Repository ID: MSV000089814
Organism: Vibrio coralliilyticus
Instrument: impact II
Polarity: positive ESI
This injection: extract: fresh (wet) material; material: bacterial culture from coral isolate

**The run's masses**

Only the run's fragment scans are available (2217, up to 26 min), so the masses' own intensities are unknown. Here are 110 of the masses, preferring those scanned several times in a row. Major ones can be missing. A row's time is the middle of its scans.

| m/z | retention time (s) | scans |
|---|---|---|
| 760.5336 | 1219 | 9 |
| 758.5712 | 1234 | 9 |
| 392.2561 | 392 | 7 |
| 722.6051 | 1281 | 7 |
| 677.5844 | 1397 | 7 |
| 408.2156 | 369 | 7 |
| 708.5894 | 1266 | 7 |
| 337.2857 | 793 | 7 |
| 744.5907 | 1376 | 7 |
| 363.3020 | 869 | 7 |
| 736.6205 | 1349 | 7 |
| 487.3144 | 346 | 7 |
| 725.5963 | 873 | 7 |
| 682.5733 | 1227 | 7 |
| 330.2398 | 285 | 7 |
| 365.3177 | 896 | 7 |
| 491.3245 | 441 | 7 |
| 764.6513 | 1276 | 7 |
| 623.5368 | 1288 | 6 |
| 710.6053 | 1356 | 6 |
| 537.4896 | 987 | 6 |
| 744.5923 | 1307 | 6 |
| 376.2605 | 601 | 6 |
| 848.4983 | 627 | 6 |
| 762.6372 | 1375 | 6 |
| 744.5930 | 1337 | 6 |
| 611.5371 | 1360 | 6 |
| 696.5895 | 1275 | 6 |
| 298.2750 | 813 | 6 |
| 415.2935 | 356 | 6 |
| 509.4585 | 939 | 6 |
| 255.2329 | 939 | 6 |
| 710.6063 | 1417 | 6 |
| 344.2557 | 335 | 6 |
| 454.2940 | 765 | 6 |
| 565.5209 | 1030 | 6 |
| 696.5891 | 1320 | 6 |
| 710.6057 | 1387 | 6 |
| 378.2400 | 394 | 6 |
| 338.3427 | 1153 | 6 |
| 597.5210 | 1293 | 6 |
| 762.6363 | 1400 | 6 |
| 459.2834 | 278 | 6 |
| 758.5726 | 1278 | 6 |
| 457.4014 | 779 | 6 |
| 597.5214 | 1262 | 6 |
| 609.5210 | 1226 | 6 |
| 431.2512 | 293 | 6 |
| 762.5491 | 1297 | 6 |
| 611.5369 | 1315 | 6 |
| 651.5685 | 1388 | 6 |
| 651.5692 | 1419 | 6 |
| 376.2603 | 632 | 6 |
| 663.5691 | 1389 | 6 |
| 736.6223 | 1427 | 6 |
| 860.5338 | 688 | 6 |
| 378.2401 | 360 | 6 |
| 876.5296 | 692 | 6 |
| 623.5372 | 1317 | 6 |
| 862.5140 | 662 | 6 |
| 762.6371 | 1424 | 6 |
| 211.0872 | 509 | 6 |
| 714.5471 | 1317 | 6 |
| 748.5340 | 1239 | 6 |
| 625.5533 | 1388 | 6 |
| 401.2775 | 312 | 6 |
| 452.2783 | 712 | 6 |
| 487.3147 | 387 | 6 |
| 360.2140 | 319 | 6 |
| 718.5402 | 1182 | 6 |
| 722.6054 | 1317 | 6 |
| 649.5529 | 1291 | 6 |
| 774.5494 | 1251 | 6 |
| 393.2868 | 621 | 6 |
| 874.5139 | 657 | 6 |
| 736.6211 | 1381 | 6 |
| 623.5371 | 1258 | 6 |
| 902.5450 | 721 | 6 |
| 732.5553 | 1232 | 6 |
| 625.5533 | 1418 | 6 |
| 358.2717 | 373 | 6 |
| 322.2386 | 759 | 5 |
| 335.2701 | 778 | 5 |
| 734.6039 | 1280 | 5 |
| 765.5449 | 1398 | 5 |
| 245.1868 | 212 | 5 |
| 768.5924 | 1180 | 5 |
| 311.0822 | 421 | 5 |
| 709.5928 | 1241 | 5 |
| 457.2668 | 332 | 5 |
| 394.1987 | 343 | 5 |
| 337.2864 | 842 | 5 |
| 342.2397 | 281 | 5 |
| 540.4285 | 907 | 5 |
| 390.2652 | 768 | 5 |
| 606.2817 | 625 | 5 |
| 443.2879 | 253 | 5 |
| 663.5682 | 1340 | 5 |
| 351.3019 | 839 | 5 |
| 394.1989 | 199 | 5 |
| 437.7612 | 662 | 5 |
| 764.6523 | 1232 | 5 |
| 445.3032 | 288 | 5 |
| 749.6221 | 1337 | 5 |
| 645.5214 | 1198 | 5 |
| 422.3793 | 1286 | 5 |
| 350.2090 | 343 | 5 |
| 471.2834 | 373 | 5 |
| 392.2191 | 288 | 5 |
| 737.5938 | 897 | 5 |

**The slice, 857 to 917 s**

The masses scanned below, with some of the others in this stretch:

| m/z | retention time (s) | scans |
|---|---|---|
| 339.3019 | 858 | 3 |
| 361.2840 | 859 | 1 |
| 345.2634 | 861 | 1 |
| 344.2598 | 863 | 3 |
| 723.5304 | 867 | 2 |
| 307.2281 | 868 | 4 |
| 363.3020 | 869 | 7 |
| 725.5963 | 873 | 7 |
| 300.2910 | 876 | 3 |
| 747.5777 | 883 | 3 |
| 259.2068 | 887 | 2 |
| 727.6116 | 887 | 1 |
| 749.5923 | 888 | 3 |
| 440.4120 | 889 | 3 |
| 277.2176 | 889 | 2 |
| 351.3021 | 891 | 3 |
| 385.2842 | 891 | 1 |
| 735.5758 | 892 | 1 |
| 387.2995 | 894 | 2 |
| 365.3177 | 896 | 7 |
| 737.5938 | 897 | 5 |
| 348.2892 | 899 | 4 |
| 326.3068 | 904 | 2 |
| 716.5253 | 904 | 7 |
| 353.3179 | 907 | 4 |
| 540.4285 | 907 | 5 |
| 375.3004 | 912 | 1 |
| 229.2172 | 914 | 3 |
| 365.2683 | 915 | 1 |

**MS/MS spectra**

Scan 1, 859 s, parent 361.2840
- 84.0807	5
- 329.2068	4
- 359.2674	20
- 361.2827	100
The ion is C20H38N2NaO2+. This ion alone may not settle the call.

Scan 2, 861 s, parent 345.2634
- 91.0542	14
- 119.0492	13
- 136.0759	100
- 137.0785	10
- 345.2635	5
The ion is C22H34NO2+. The selected precursor is its M+1 isotope peak.

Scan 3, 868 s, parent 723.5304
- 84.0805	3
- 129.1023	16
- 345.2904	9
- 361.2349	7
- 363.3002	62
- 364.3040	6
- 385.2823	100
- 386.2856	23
Fragments with one fitting formula: 129.1023 C6H13N2O+. Ranked ion formulas (unconfirmed): C37H76N2O9P+, score 0.24.

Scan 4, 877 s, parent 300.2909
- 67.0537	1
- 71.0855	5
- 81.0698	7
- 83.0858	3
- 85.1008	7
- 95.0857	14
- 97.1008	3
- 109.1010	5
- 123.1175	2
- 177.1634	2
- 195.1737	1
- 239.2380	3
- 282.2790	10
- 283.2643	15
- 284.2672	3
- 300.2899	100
[M+H]+ of C18H37NO2; probably Palmitoylethanolamide, CCCCCCCCCCCCCCCC(=O)NCCO or a near isomer. Class: Organonitrogen compounds.
Peak assignments: 67.0537 C5H7+; 71.0855 C5H11+; 81.0698 C6H9+; 83.0858 C6H11+; 85.1008 C6H13+; 95.0857 C7H11+; 97.1008 C7H13+; 109.1010 C8H13+; 123.1175 C9H15+; 239.2380 C16H31O+; 282.2790 C18H36NO+; 283.2643 C18H35O2+; 300.2899 C18H38NO2+ (precursor)

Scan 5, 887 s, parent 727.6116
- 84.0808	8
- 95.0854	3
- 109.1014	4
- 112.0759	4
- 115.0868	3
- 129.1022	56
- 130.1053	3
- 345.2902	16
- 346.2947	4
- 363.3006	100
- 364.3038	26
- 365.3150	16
Fragments with one fitting formula: 129.1022 C6H13N2O+, 84.0808 C5H10N+. Ranked ion formulas (unconfirmed): C42H84N2O5P+, score 0.10.

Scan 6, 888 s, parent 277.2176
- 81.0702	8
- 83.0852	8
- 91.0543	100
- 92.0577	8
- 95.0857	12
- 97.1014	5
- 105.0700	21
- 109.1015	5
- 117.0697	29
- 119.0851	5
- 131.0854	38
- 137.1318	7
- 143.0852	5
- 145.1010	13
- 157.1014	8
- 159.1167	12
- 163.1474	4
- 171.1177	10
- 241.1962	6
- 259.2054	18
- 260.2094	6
The ion is C18H29O2+.
Peak assignments: 81.0702 C6H9+; 83.0852 C6H11+; 91.0543 C7H7+; 95.0857 C7H11+; 97.1014 C7H13+; 105.0700 C8H9+; 109.1015 C8H13+; 117.0697 C9H9+; 119.0851 C9H11+; 131.0854 C10H11+; 137.1318 C10H17+; 143.0852 C11H11+; 145.1010 C11H13+; 159.1167 C12H15+; 241.1962 C18H25+; 259.2054 C18H27O+

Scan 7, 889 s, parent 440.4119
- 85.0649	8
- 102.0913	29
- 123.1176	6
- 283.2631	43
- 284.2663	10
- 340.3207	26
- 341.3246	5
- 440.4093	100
Likely formula C27H53NO3 ([M+H]+, ion C27H54NO3+). Class: Fatty Acyls.
Peak assignments: 85.0649 C5H9O+; 102.0913 C5H12NO+; 123.1176 C9H15+; 283.2631 C18H35O2+; 340.3207 C21H42NO2+; 440.4093 C27H54NO3+ (precursor)
Chance of each structure for C27H53NO3 [M+H]+: CCCCCCCCCCCCCCCC(=O)OCCN1C(C)(C)CC(O)CC1(C)C (in silico), p=0.21; none of these, p=0.79

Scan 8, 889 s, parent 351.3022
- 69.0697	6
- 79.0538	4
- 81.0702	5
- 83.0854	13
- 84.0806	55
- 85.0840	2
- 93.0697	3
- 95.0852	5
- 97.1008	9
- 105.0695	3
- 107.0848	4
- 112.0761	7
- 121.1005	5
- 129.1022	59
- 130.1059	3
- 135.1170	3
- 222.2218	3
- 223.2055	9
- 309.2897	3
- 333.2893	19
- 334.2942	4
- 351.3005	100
Likely formula C21H38N2O2 ([M+H]+, ion C21H39N2O2+). Class: Carboxylic acids and derivatives.
Peak assignments: 69.0697 C5H9+; 79.0538 C6H7+; 81.0702 C6H9+; 83.0854 C6H11+; 84.0806 C5H10N+; 93.0697 C7H9+; 95.0852 C7H11+; 97.1008 C7H13+; 105.0695 C8H9+; 107.0848 C8H11+; 112.0761 C6H10NO+; 121.1005 C9H13+; 129.1022 C6H13N2O+; 135.1170 C10H15+; 222.2218 C15H28N+; 223.2055 C15H27O+; 309.2897 C19H37N2O+; 333.2893 C21H37N2O+; 351.3005 C21H39N2O2+ (precursor)
Chance of each structure for C21H38N2O2 [M+H]+: CCCCCCCCCCCCC=CC(=O)NC1CCCCNC1=O (in silico), p=0.20; none of these, p=0.80

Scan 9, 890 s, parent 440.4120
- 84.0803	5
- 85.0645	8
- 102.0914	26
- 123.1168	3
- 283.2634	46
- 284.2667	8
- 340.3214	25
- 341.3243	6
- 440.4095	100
Likely formula C27H53NO3 ([M+H]+, ion C27H54NO3+). Class: Fatty Acyls.
Peak assignments: 84.0803 C5H10N+; 85.0645 C5H9O+; 102.0914 C5H12NO+; 123.1168 C9H15+; 283.2634 C18H35O2+; 340.3214 C21H42NO2+; 440.4095 C27H54NO3+ (precursor)
Chance of each structure for C27H53NO3 [M+H]+: CCCCCCCCCCCCCCCC(=O)OCCN1C(C)(C)CC(O)CC1(C)C (in silico), p=0.21; none of these, p=0.79

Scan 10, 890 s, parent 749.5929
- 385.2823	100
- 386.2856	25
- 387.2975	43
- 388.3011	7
Ranked ion formulas (unconfirmed): C40H81N2O10+, score 0.10.

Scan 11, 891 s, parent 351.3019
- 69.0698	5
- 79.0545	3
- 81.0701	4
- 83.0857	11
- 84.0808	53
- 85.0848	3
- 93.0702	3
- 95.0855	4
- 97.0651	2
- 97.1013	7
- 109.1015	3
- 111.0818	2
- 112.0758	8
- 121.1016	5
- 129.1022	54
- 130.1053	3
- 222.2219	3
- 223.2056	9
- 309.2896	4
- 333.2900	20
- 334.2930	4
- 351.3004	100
The ion is C21H39N2O2+. Class: Carboxylic acids and derivatives.
Peak assignments: 69.0698 C5H9+; 79.0545 C6H7+; 81.0701 C6H9+; 83.0857 C6H11+; 84.0808 C5H10N+; 93.0702 C7H9+; 95.0855 C7H11+; 97.0651 C6H9O+; 97.1013 C7H13+; 109.1015 C8H13+; 112.0758 C6H10NO+; 121.1016 C9H13+; 129.1022 C6H13N2O+; 222.2219 C15H28N+; 223.2056 C15H27O+; 309.2896 C19H37N2O+; 333.2900 C21H37N2O+; 351.3004 C21H39N2O2+ (precursor)

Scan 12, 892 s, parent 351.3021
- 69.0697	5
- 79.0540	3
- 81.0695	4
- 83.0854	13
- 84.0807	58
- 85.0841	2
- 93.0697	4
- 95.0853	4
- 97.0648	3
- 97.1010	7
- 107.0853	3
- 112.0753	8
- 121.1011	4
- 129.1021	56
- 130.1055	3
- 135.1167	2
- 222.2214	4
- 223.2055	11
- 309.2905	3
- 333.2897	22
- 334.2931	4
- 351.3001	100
The ion is C21H39N2O2+. Class: Carboxylic acids and derivatives.
Peak assignments: 69.0697 C5H9+; 79.0540 C6H7+; 81.0695 C6H9+; 83.0854 C6H11+; 84.0807 C5H10N+; 93.0697 C7H9+; 95.0853 C7H11+; 97.0648 C6H9O+; 97.1010 C7H13+; 107.0853 C8H11+; 112.0753 C6H10NO+; 121.1011 C9H13+; 129.1021 C6H13N2O+; 222.2214 C15H28N+; 223.2055 C15H27O+; 309.2905 C19H37N2O+; 333.2897 C21H37N2O+; 351.3001 C21H39N2O2+ (precursor)

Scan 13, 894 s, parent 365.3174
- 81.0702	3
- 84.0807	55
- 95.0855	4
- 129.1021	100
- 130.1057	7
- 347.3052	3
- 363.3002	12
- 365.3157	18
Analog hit: FA 16:1 amide of lysine | [M+H]+ | delta -18.0106 | -H2O. That gives C22H41N2O2+. Treat the relationship as a lead only.
Peak assignments: 81.0702 C6H9+; 84.0807 C5H10N+; 95.0855 C7H11+; 129.1021 C6H13N2O+; 347.3052 C22H39N2O+; 365.3157 C22H41N2O2+ (precursor)

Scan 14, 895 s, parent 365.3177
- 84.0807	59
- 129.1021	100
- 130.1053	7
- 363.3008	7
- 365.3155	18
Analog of FA 16:1 amide of lysine; mass difference -18.0106, -H2O. Ion formula C22H41N2O2+. The link is tentative.
Peak assignments: 84.0807 C5H10N+; 129.1021 C6H13N2O+; 365.3155 C22H41N2O2+ (precursor)

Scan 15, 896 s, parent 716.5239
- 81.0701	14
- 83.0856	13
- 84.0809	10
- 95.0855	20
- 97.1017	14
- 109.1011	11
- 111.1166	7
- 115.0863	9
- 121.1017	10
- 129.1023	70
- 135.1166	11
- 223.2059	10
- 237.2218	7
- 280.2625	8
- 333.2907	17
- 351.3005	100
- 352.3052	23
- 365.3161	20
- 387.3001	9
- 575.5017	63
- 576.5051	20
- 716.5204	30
[M+H]+ of PE 34:2, C39H74NO8P (rule-based lipid annotation).
Peak assignments: 81.0701 C6H9+; 83.0856 C6H11+; 84.0809 C5H10N+; 95.0855 C7H11+; 97.1017 C7H13+; 109.1011 C8H13+; 111.1166 C8H15+; 121.1017 C9H13+; 135.1166 C10H15+; 223.2059 C15H27O+; 237.2218 C16H29O+; 280.2625 C18H34NO+; 351.3005 C19H44O3P+; 365.3161 C20H46O3P+; 387.3001 C22H44O3P+; 575.5017 C37H67O4+; 716.5204 C39H75NO8P+ (precursor)

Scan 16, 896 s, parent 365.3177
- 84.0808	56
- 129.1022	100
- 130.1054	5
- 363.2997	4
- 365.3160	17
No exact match. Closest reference: FA 16:1 amide of lysine ([M+H]+ 383.3268), shifted by -18.0106 (-H2O). Ion formula C22H41N2O2+. Reads as water lost: an anhydro form, or an in-source dehydration ion of the same compound. The formula is firmer than the structure.
Peak assignments: 84.0808 C5H10N+; 129.1022 C6H13N2O+; 365.3160 C22H41N2O2+ (precursor)

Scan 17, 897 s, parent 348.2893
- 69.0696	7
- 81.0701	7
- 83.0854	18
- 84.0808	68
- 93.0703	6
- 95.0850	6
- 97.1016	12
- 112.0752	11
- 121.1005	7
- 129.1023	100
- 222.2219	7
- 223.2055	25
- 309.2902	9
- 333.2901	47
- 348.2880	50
Best ion formula, uncertain: C20H39NNaO2+. This ion alone may not settle the call.

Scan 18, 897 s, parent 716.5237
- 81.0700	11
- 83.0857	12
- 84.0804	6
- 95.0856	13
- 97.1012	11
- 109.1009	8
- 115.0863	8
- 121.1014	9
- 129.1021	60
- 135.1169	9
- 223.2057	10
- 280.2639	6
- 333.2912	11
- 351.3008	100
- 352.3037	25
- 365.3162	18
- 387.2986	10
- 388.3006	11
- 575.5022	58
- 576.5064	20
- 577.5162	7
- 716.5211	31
Fragments are those of a phosphatidylethanolamine. Mass fits PE 34:2, C39H74NO8P, as [M+H]+.
Peak assignments: 81.0700 C6H9+; 83.0857 C6H11+; 84.0804 C5H10N+; 95.0856 C7H11+; 97.1012 C7H13+; 109.1009 C8H13+; 121.1014 C9H13+; 135.1169 C10H15+; 223.2057 C15H27O+; 280.2639 C18H34NO+; 351.3008 C19H44O3P+; 365.3162 C20H46O3P+; 388.3006 C28H38N+; 575.5022 C37H67O4+; 577.5162 C37H69O4+; 716.5211 C39H75NO8P+ (precursor)

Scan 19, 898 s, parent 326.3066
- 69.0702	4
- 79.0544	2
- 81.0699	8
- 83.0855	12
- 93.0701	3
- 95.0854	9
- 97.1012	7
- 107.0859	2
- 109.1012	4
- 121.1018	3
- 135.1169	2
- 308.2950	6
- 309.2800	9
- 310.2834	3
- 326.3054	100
Tentatively the lipid NAE 18:1 (C20H39NO2, [M+H]+).
Peak assignments: 69.0702 C5H9+; 79.0544 C6H7+; 81.0699 C6H9+; 83.0855 C6H11+; 93.0701 C7H9+; 95.0854 C7H11+; 97.1012 C7H13+; 107.0859 C8H11+; 109.1012 C8H13+; 121.1018 C9H13+; 135.1169 C10H15+; 308.2950 C20H38NO+; 309.2800 C20H37O2+; 326.3054 C20H40NO2+ (precursor)

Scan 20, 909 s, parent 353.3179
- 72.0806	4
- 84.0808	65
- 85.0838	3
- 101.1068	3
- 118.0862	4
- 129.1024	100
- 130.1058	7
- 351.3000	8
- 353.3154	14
The ion is C21H41N2O2+.
Peak assignments: 84.0808 C5H10N+; 118.0862 C5H12NO2+; 129.1024 C6H13N2O+; 353.3154 C21H41N2O2+ (precursor)
Chance of each structure: CCCCCCCCCCCCCCC(=O)NC1CCCCNC1=O as [M+H]+ (in silico), p=0.12; 6-amino-2-(pentadecanoylamino)hexanoic acid, CCCCCCCCCCCCCCC(=O)NC(CCCCN)C(=O)O as [M+H-H2O]+ (in silico), p=0.05; none of these, p=0.83

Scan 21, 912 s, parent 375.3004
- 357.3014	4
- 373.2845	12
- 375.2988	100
Best ion formula, uncertain: C21H40N2NaO2+. This ion alone may not settle the call.

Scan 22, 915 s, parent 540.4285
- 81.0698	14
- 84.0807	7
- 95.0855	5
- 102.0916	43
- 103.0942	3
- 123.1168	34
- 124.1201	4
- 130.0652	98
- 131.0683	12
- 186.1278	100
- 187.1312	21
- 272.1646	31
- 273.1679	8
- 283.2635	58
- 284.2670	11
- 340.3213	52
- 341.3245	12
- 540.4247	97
Likely formula C31H57NO6 ([M+H]+, ion C31H58NO6+). Class: Fatty Acyls. A better scan would help confirm this.
Peak assignments: 81.0698 C6H9+; 84.0807 C5H10N+; 95.0855 C7H11+; 102.0916 C5H12NO+; 123.1168 C9H15+; 130.0652 C9H8N+; 186.1278 C13H16N+; 272.1646 C17H22NO2+; 283.2635 C18H35O2+; 340.3213 C21H42NO2+; 540.4247 C31H58NO6+ (precursor)
Chance of each structure for C31H57NO6 [M+H]+: CCCCCCCCCCCCCCCC(=O)OCCN1C(C)(C)CC(OC(=O)CCC(=O)O)CC1(C)C (in silico), p=0.18; none of these, p=0.82

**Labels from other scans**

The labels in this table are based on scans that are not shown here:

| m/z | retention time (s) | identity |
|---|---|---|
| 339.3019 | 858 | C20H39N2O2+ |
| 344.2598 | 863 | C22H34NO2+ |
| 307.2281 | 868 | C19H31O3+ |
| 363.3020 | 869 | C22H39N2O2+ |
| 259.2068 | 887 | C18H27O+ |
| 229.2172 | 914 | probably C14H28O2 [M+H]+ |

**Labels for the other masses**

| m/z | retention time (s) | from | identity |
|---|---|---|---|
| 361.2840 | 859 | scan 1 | probably C20H38N2NaO2+ |
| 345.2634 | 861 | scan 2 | perhaps an isotope peak of C22H34NO2+ |
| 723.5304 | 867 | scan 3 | not assigned |
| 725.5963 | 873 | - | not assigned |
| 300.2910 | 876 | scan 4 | likely Palmitoylethanolamide or an isomer, C18H37NO2 [M+H]+ |
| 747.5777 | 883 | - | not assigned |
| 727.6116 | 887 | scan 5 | not assigned |
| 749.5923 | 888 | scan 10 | not assigned |
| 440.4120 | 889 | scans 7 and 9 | probably C27H53NO3 [M+H]+ |
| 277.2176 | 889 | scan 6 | C18H29O2+ |
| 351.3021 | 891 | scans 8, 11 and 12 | probably C21H38N2O2 [M+H]+ |
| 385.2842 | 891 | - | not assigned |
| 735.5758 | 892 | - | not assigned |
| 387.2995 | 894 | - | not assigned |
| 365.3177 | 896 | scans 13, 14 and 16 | C22H41N2O2+ |
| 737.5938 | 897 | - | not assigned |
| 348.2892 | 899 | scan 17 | tentatively C20H39NNaO2+ |
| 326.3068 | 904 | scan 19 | tentatively NAE 18:1, C20H39NO2 [M+H]+ |
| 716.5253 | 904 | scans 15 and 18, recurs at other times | PE 34:2, C39H74NO8P [M+H]+ (perhaps background, or a peak's tail) |
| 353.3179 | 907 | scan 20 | C21H41N2O2+ |
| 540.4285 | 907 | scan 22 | probably C31H57NO6 [M+H]+ |
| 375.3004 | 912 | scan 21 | tentatively C21H40N2NaO2+ |
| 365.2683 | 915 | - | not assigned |